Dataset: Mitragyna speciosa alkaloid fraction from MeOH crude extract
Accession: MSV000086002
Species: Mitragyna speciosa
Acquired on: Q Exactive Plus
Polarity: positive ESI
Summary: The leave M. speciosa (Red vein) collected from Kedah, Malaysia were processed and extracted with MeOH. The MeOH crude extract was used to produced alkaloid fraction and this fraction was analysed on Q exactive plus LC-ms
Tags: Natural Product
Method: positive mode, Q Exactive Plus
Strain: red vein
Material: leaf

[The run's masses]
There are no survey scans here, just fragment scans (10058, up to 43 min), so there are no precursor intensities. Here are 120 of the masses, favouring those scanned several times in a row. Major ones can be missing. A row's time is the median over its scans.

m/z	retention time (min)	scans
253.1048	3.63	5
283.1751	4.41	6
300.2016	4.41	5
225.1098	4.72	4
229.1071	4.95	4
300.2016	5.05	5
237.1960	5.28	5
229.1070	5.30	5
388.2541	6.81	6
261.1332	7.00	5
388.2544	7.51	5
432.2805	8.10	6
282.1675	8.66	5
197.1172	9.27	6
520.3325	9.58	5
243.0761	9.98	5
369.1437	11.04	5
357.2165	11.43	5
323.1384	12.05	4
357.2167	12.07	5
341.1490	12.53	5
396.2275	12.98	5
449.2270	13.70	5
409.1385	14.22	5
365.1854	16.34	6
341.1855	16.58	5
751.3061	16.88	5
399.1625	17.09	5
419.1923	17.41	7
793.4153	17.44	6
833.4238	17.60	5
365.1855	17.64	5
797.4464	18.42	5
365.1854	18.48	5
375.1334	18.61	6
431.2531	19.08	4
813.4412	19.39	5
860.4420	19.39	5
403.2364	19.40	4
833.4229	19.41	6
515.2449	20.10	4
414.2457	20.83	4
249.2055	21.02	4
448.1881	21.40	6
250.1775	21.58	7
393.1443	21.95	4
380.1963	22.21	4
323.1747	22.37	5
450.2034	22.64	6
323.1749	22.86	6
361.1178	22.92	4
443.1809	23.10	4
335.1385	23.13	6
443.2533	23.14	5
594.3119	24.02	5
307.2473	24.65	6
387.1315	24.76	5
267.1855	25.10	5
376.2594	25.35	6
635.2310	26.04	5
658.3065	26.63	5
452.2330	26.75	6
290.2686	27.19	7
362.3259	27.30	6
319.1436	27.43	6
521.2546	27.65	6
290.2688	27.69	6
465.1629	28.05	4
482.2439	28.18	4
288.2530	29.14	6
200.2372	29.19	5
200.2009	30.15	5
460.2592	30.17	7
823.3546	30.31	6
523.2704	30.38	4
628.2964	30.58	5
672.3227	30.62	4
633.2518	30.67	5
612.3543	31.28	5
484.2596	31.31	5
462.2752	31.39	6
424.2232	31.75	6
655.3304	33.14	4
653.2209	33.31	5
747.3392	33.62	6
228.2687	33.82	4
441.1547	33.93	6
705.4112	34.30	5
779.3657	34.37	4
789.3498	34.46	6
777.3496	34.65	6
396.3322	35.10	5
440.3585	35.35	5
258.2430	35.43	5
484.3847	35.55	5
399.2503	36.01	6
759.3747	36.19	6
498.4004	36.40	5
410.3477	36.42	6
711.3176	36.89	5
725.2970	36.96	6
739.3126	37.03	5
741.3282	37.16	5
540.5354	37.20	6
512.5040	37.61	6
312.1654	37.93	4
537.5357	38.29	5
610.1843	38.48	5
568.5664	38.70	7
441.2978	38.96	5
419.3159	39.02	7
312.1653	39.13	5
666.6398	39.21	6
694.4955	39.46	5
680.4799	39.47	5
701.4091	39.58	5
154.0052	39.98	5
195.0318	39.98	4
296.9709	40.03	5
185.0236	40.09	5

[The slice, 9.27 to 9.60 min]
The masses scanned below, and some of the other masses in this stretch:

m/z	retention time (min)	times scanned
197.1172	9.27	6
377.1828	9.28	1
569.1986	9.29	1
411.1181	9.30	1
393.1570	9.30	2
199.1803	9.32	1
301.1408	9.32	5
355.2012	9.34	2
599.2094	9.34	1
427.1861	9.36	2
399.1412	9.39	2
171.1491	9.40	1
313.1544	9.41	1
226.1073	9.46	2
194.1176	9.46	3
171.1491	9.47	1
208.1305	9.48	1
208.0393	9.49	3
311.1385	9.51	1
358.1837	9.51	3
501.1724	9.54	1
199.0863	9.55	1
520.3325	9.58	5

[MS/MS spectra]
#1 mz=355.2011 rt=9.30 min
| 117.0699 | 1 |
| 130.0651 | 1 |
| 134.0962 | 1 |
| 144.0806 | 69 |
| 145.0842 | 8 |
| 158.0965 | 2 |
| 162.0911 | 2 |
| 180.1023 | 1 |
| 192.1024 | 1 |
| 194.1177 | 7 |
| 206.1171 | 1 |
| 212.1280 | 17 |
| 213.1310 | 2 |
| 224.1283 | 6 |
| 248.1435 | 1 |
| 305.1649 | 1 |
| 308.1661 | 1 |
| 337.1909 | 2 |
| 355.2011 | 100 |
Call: Composition C21H27N2O3+; not identified further.
Fragment ions: 144.0806 = C10H10N+; 194.1177 = C11H16NO2+; 212.1280 = C11H18NO3+; 224.1283 = C12H18NO3+; 355.2011 = precursor

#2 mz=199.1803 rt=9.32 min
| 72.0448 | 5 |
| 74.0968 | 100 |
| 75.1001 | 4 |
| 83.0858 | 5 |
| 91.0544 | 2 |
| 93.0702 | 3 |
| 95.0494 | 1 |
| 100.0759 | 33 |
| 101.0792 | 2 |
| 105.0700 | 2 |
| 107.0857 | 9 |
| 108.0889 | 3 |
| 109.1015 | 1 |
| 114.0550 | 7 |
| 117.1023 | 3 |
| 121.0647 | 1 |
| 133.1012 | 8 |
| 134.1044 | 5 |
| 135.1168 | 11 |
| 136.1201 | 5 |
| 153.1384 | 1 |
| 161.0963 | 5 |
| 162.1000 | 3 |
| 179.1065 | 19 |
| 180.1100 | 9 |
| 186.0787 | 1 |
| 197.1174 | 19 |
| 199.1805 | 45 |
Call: Ion C11H23N2O+, likely [M+H]+ of C11H22N2O; structure open.
Fragment ions: 72.0448 = C3H6NO+; 74.0968 = C4H12N+; 83.0858 = C6H11+; 100.0759 = C5H10NO+ (loss of C6H13N); 107.0857 = C8H11+; 135.1168 = C10H15+; 199.1805 = precursor
Ranked candidates for C11H22N2O [M+H]+: 3-cyclohexyl-1,1-diethylurea, CCN(CC)C(=O)NC1CCCCC1: 18%; other: 82%

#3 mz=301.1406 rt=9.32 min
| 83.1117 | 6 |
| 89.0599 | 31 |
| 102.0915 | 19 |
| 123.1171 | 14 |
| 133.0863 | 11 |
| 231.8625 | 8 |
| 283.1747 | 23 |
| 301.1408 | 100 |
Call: Composition C13H21N2O6+; not identified further. Possibly formed in the source.
Fragment ions: 89.0599 = C4H9O2+; 102.0915 = C5H12NO+; 123.1171 = C9H15+; 133.0863 = C6H13O3+; 301.1408 = precursor

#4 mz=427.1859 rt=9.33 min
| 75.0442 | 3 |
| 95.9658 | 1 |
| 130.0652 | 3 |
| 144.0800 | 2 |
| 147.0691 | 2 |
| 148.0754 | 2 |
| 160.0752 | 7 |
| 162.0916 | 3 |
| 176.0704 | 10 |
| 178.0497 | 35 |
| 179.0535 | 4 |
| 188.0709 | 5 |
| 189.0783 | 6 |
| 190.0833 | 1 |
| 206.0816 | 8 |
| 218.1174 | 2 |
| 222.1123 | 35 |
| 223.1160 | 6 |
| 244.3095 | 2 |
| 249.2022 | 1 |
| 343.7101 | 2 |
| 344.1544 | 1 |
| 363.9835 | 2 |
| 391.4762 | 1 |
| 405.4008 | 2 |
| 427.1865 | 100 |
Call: Ion C23H27N2O6+, likely [M+H]+ of C23H26N2O6; structure open.
Fragment ions: 75.0442 = C3H7O2+; 130.0652 = C9H8N+; 144.0800 = C10H10N+; 148.0754 = C9H10NO+; 160.0752 = C10H10NO+; 162.0916 = C10H12NO+; 176.0704 = C10H10NO2+; 178.0497 = C9H8NO3+; 188.0709 = C11H10NO2+; 189.0783 = C11H11NO2+•; 206.0816 = C11H12NO3+; 218.1174 = C13H16NO2+; 222.1123 = C12H16NO3+; 427.1865 = precursor

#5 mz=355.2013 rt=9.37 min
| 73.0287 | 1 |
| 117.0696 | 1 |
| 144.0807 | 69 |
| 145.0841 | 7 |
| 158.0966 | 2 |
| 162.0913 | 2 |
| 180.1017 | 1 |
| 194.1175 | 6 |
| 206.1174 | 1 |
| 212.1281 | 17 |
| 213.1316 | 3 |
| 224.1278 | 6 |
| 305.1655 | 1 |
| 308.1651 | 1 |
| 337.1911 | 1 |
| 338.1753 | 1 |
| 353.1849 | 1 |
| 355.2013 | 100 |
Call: Composition C21H27N2O3+; not identified further.
Fragment ions: 144.0807 = C10H10N+; 194.1175 = C11H16NO2+; 212.1281 = C11H18NO3+; 224.1278 = C12H18NO3+; 355.2013 = precursor

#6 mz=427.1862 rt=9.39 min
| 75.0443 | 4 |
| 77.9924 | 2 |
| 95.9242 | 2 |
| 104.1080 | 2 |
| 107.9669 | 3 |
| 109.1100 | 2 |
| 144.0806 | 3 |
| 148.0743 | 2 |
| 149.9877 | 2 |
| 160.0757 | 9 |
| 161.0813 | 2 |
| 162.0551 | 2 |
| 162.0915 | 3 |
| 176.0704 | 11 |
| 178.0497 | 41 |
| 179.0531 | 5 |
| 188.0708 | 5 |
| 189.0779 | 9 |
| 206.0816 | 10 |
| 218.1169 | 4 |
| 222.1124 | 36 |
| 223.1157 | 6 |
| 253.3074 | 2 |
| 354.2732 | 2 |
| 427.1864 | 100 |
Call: Ion C23H27N2O6+, likely [M+H]+ of C23H26N2O6; structure open.
Fragment ions: 75.0443 = C3H7O2+; 104.1080 = C5H14NO+; 144.0806 = C10H10N+; 160.0757 = C10H10NO+; 162.0551 = C9H8NO2+; 162.0915 = C10H12NO+; 176.0704 = C10H10NO2+; 178.0497 = C9H8NO3+; 188.0708 = C11H10NO2+; 189.0779 = C11H11NO2+•; 206.0816 = C11H12NO3+; 218.1169 = C13H16NO2+; 222.1124 = C12H16NO3+; 427.1864 = precursor

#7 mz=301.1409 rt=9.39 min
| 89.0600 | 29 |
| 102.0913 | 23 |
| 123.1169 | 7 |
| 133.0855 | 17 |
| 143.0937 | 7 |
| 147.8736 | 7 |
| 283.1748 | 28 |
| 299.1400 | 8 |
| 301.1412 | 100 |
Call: Composition C13H21N2O6+; not identified further. Possibly formed in the source.
Fragment ions: 89.0600 = C4H9O2+; 102.0913 = C5H12NO+; 123.1169 = C9H15+; 133.0855 = C6H13O3+; 301.1412 = precursor

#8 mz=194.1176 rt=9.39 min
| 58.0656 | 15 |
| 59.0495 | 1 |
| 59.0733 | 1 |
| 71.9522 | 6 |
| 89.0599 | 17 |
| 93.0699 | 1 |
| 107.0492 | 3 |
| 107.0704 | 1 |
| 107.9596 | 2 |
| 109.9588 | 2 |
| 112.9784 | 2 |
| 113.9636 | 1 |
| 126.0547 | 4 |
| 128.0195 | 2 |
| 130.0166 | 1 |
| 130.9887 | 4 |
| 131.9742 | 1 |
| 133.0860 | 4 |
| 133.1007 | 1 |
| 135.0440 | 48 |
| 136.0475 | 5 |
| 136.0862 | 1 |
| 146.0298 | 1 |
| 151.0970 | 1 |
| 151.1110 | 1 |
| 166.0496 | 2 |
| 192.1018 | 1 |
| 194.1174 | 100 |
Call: Ion C11H16NO2+, likely [M+H]+ of C11H15NO2; structure open. This scan alone may not settle the call.
Fragment ions: 58.0656 = C3H8N+; 107.0492 = C7H7O+ (loss of C4H9NO); 126.0547 = C6H8NO2+ (loss of C5H8); 135.0440 = C8H7O2+ (loss of C3H9N); 194.1174 = precursor

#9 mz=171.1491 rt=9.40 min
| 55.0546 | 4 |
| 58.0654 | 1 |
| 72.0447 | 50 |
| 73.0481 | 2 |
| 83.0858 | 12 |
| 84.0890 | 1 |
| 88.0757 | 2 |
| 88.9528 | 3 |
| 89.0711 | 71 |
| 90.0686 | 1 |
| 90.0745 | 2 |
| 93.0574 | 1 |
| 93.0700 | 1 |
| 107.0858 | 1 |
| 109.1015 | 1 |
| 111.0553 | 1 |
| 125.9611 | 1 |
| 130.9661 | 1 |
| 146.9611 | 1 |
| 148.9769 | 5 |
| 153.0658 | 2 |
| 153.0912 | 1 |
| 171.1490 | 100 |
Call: Ion C9H19N2O+, likely [M+H]+ of C9H18N2O; structure open.
Fragment ions: 55.0546 = C4H7+; 72.0447 = C3H6NO+ (loss of C6H13N); 83.0858 = C6H11+ (loss of C3H8N2O); 89.0711 = C3H9N2O+ (loss of C6H10); 171.1490 = precursor
Ranked candidates for C9H18N2O [M+H]+: 3-Cyclohexyl-1,1-dimethylurea, CN(C)C(=O)NC1CCCCC1: 14%; other: 86%

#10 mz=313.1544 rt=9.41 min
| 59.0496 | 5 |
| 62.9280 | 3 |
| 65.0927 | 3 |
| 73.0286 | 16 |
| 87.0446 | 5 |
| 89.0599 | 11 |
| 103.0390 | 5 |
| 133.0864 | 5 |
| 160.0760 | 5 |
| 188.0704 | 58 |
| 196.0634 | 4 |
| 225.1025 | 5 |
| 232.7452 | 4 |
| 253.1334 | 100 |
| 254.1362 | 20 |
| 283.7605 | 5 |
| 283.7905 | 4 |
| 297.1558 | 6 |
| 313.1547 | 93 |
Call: Tentative composition C18H21N2O3+.
Fragment ions: 59.0496 = C3H7O+; 73.0286 = C3H5O2+; 87.0446 = C4H7O2+; 103.0390 = C4H7O3+; 160.0760 = C10H10NO+; 188.0704 = C11H10NO2+; 225.1025 = C14H13N2O+ (loss of C4H8O2); 253.1334 = C16H17N2O+ (loss of C2H4O2); 313.1547 = precursor

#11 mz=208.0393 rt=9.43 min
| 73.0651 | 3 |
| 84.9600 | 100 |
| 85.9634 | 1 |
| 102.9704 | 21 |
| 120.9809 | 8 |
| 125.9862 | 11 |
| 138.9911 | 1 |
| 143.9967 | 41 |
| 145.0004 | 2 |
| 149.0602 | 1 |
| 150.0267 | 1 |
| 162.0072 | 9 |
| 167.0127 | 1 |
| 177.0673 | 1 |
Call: Reads as calcium adduct ion (CaC7H10N3O2+).

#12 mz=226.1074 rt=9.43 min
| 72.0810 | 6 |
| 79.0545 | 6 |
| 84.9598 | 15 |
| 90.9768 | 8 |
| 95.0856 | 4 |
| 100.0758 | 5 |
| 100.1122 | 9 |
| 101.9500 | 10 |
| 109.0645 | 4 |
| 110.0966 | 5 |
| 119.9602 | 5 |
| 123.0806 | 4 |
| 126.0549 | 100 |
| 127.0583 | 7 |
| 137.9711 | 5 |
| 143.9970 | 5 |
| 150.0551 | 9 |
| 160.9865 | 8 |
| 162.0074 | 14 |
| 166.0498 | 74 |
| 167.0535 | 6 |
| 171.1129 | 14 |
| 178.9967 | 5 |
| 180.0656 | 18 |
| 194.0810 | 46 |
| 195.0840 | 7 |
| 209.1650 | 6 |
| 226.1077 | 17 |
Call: Ion C11H16NO4+, likely [M+H]+ of C11H15NO4; structure open.
Fragment ions: 72.0810 = C4H10N+; 79.0545 = C6H7+; 100.0758 = C5H10NO+; 110.0966 = C7H12N+; 123.0806 = C8H11O+; 126.0549 = C6H8NO2+; 150.0551 = C8H8NO2+ (loss of C3H8O2); 166.0498 = C8H8NO3+ (loss of C3H8O); 180.0656 = C9H10NO3+ (loss of C2H6O); 194.0810 = C10H12NO3+ (loss of CH4O); 226.1077 = precursor

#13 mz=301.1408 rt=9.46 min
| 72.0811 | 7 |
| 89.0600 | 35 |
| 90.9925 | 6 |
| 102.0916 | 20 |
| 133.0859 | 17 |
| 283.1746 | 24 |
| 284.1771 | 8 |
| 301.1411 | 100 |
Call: Fragments with one fitting formula: 102.0916 C5H12NO+, 89.0600 C4H9O2+, 72.0811 C4H10N+. Often a marker: 89.0600 (polyethylene glycol unit); isomers are possible.

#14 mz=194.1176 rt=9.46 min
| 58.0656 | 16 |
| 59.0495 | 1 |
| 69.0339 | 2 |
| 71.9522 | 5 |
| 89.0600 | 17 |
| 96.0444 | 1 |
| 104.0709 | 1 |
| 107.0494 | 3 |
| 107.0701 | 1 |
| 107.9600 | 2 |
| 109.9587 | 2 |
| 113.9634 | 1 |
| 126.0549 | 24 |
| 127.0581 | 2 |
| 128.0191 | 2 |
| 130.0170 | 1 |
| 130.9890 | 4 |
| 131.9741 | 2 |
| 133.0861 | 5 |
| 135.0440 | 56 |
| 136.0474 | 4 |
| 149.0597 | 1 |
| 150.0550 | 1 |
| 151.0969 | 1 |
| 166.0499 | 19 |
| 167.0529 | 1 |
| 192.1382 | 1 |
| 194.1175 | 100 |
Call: Ion C11H16NO2+, likely [M+H]+ of C11H15NO2; structure open.
Fragment ions: 58.0656 = C3H8N+; 107.0494 = C7H7O+ (loss of C4H9NO); 126.0549 = C6H8NO2+ (loss of C5H8); 135.0440 = C8H7O2+ (loss of C3H9N); 194.1175 = precursor

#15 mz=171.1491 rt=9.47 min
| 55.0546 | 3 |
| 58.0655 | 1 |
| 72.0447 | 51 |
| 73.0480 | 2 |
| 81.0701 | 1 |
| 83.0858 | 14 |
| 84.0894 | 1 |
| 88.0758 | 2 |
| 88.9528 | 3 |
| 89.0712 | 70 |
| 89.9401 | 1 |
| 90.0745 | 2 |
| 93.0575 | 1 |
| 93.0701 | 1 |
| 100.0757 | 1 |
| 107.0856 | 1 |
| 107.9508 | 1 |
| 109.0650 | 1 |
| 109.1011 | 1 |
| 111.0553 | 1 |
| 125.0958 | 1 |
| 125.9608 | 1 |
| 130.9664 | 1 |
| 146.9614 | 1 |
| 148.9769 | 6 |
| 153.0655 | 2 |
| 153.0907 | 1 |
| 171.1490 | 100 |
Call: Ion C9H19N2O+, likely [M+H]+ of C9H18N2O; structure open.
Fragment ions: 55.0546 = C4H7+; 72.0447 = C3H6NO+ (loss of C6H13N); 83.0858 = C6H11+ (loss of C3H8N2O); 89.0712 = C3H9N2O+ (loss of C6H10); 171.1490 = precursor
Ranked candidates for C9H18N2O [M+H]+: 3-Cyclohexyl-1,1-dimethylurea, CN(C)C(=O)NC1CCCCC1: 14%; other: 86%

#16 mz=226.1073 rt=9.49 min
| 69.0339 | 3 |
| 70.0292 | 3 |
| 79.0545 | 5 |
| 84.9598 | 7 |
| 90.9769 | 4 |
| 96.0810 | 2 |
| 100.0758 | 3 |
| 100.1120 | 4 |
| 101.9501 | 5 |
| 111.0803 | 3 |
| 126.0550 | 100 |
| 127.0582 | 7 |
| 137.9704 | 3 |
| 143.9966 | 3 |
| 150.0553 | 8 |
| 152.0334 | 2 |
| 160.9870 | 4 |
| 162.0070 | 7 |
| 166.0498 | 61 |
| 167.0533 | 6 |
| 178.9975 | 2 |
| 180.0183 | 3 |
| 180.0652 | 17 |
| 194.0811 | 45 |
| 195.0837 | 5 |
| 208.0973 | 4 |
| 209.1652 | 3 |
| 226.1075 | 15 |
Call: Ion C11H16NO4+, likely [M+H]+ of C11H15NO4; structure open.
Fragment ions: 79.0545 = C6H7+; 126.0550 = C6H8NO2+; 150.0553 = C8H8NO2+ (loss of C3H8O2); 166.0498 = C8H8NO3+ (loss of C3H8O); 180.0652 = C9H10NO3+ (loss of C2H6O); 194.0811 = C10H12NO3+ (loss of CH4O); 226.1075 = precursor

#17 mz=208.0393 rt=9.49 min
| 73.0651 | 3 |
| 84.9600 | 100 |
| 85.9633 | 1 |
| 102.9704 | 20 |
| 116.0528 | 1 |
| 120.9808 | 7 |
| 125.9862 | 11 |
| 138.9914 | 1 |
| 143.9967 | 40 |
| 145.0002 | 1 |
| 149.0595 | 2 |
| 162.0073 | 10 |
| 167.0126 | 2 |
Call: Reads as calcium adduct ion (CaC7H10N3O2+).

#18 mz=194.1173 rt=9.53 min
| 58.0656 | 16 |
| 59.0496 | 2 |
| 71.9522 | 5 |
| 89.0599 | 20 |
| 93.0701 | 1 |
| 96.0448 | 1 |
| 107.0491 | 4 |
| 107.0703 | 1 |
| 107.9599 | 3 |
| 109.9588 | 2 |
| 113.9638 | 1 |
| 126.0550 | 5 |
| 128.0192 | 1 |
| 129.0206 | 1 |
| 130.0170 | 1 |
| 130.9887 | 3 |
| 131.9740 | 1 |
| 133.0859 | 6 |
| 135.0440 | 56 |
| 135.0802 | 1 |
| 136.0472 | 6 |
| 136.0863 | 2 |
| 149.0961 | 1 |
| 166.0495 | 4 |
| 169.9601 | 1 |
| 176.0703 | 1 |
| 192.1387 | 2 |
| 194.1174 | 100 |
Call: Ion C11H16NO2+, likely [M+H]+ of C11H15NO2; structure open. This scan alone may not settle the call.
Fragment ions: 58.0656 = C3H8N+; 107.0491 = C7H7O+ (loss of C4H9NO); 126.0550 = C6H8NO2+ (loss of C5H8); 135.0440 = C8H7O2+ (loss of C3H9N); 194.1174 = precursor

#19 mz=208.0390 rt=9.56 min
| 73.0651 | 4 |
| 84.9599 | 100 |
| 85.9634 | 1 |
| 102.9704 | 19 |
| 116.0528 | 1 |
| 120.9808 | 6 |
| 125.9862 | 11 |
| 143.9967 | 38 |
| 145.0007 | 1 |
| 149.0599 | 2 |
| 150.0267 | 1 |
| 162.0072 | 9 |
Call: Reads as calcium adduct ion (CaC7H10N3O2+).

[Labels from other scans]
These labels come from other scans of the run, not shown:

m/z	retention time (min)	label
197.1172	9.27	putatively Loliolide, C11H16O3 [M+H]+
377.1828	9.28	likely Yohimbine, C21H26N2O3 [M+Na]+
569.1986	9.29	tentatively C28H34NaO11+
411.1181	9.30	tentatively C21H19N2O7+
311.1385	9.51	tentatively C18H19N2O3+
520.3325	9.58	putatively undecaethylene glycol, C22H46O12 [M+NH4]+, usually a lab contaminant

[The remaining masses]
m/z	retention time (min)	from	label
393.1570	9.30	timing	probably [M+K]+ of the molecule that gives 377.1828 (likely Yohimbine)
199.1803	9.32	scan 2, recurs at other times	probably C11H22N2O [M+H]+ (perhaps background, or a peak's tail)
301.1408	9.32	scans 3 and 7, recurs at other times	probably C13H21N2O6+ (perhaps background, or a peak's tail)
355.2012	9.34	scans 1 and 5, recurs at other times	C21H27N2O3+ (perhaps background, or a peak's tail)
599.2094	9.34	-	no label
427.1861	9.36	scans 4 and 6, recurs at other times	probably C23H26N2O6 [M+H]+ (perhaps background, or a peak's tail)
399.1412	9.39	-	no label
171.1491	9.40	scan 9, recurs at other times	probably C9H18N2O [M+H]+ (perhaps background, or a peak's tail)
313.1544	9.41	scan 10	tentatively C18H21N2O3+
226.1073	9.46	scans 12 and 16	probably C11H15NO4 [M+H]+
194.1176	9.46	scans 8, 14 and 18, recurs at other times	probably C11H15NO2 [M+H]+ (perhaps background, or a peak's tail)
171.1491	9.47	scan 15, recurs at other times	probably C9H18N2O [M+H]+ (perhaps background, or a peak's tail)
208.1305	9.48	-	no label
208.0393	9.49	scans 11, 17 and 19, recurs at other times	probably a calcium adduct ion (perhaps background, or a peak's tail)
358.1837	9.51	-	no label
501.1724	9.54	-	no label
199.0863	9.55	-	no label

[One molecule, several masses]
- At 9.28 min, 2 masses probably come from one molecule, likely Yohimbine (C21H26N2O3): 377.1828 [M+Na]+ and 393.1570 [M+K]+.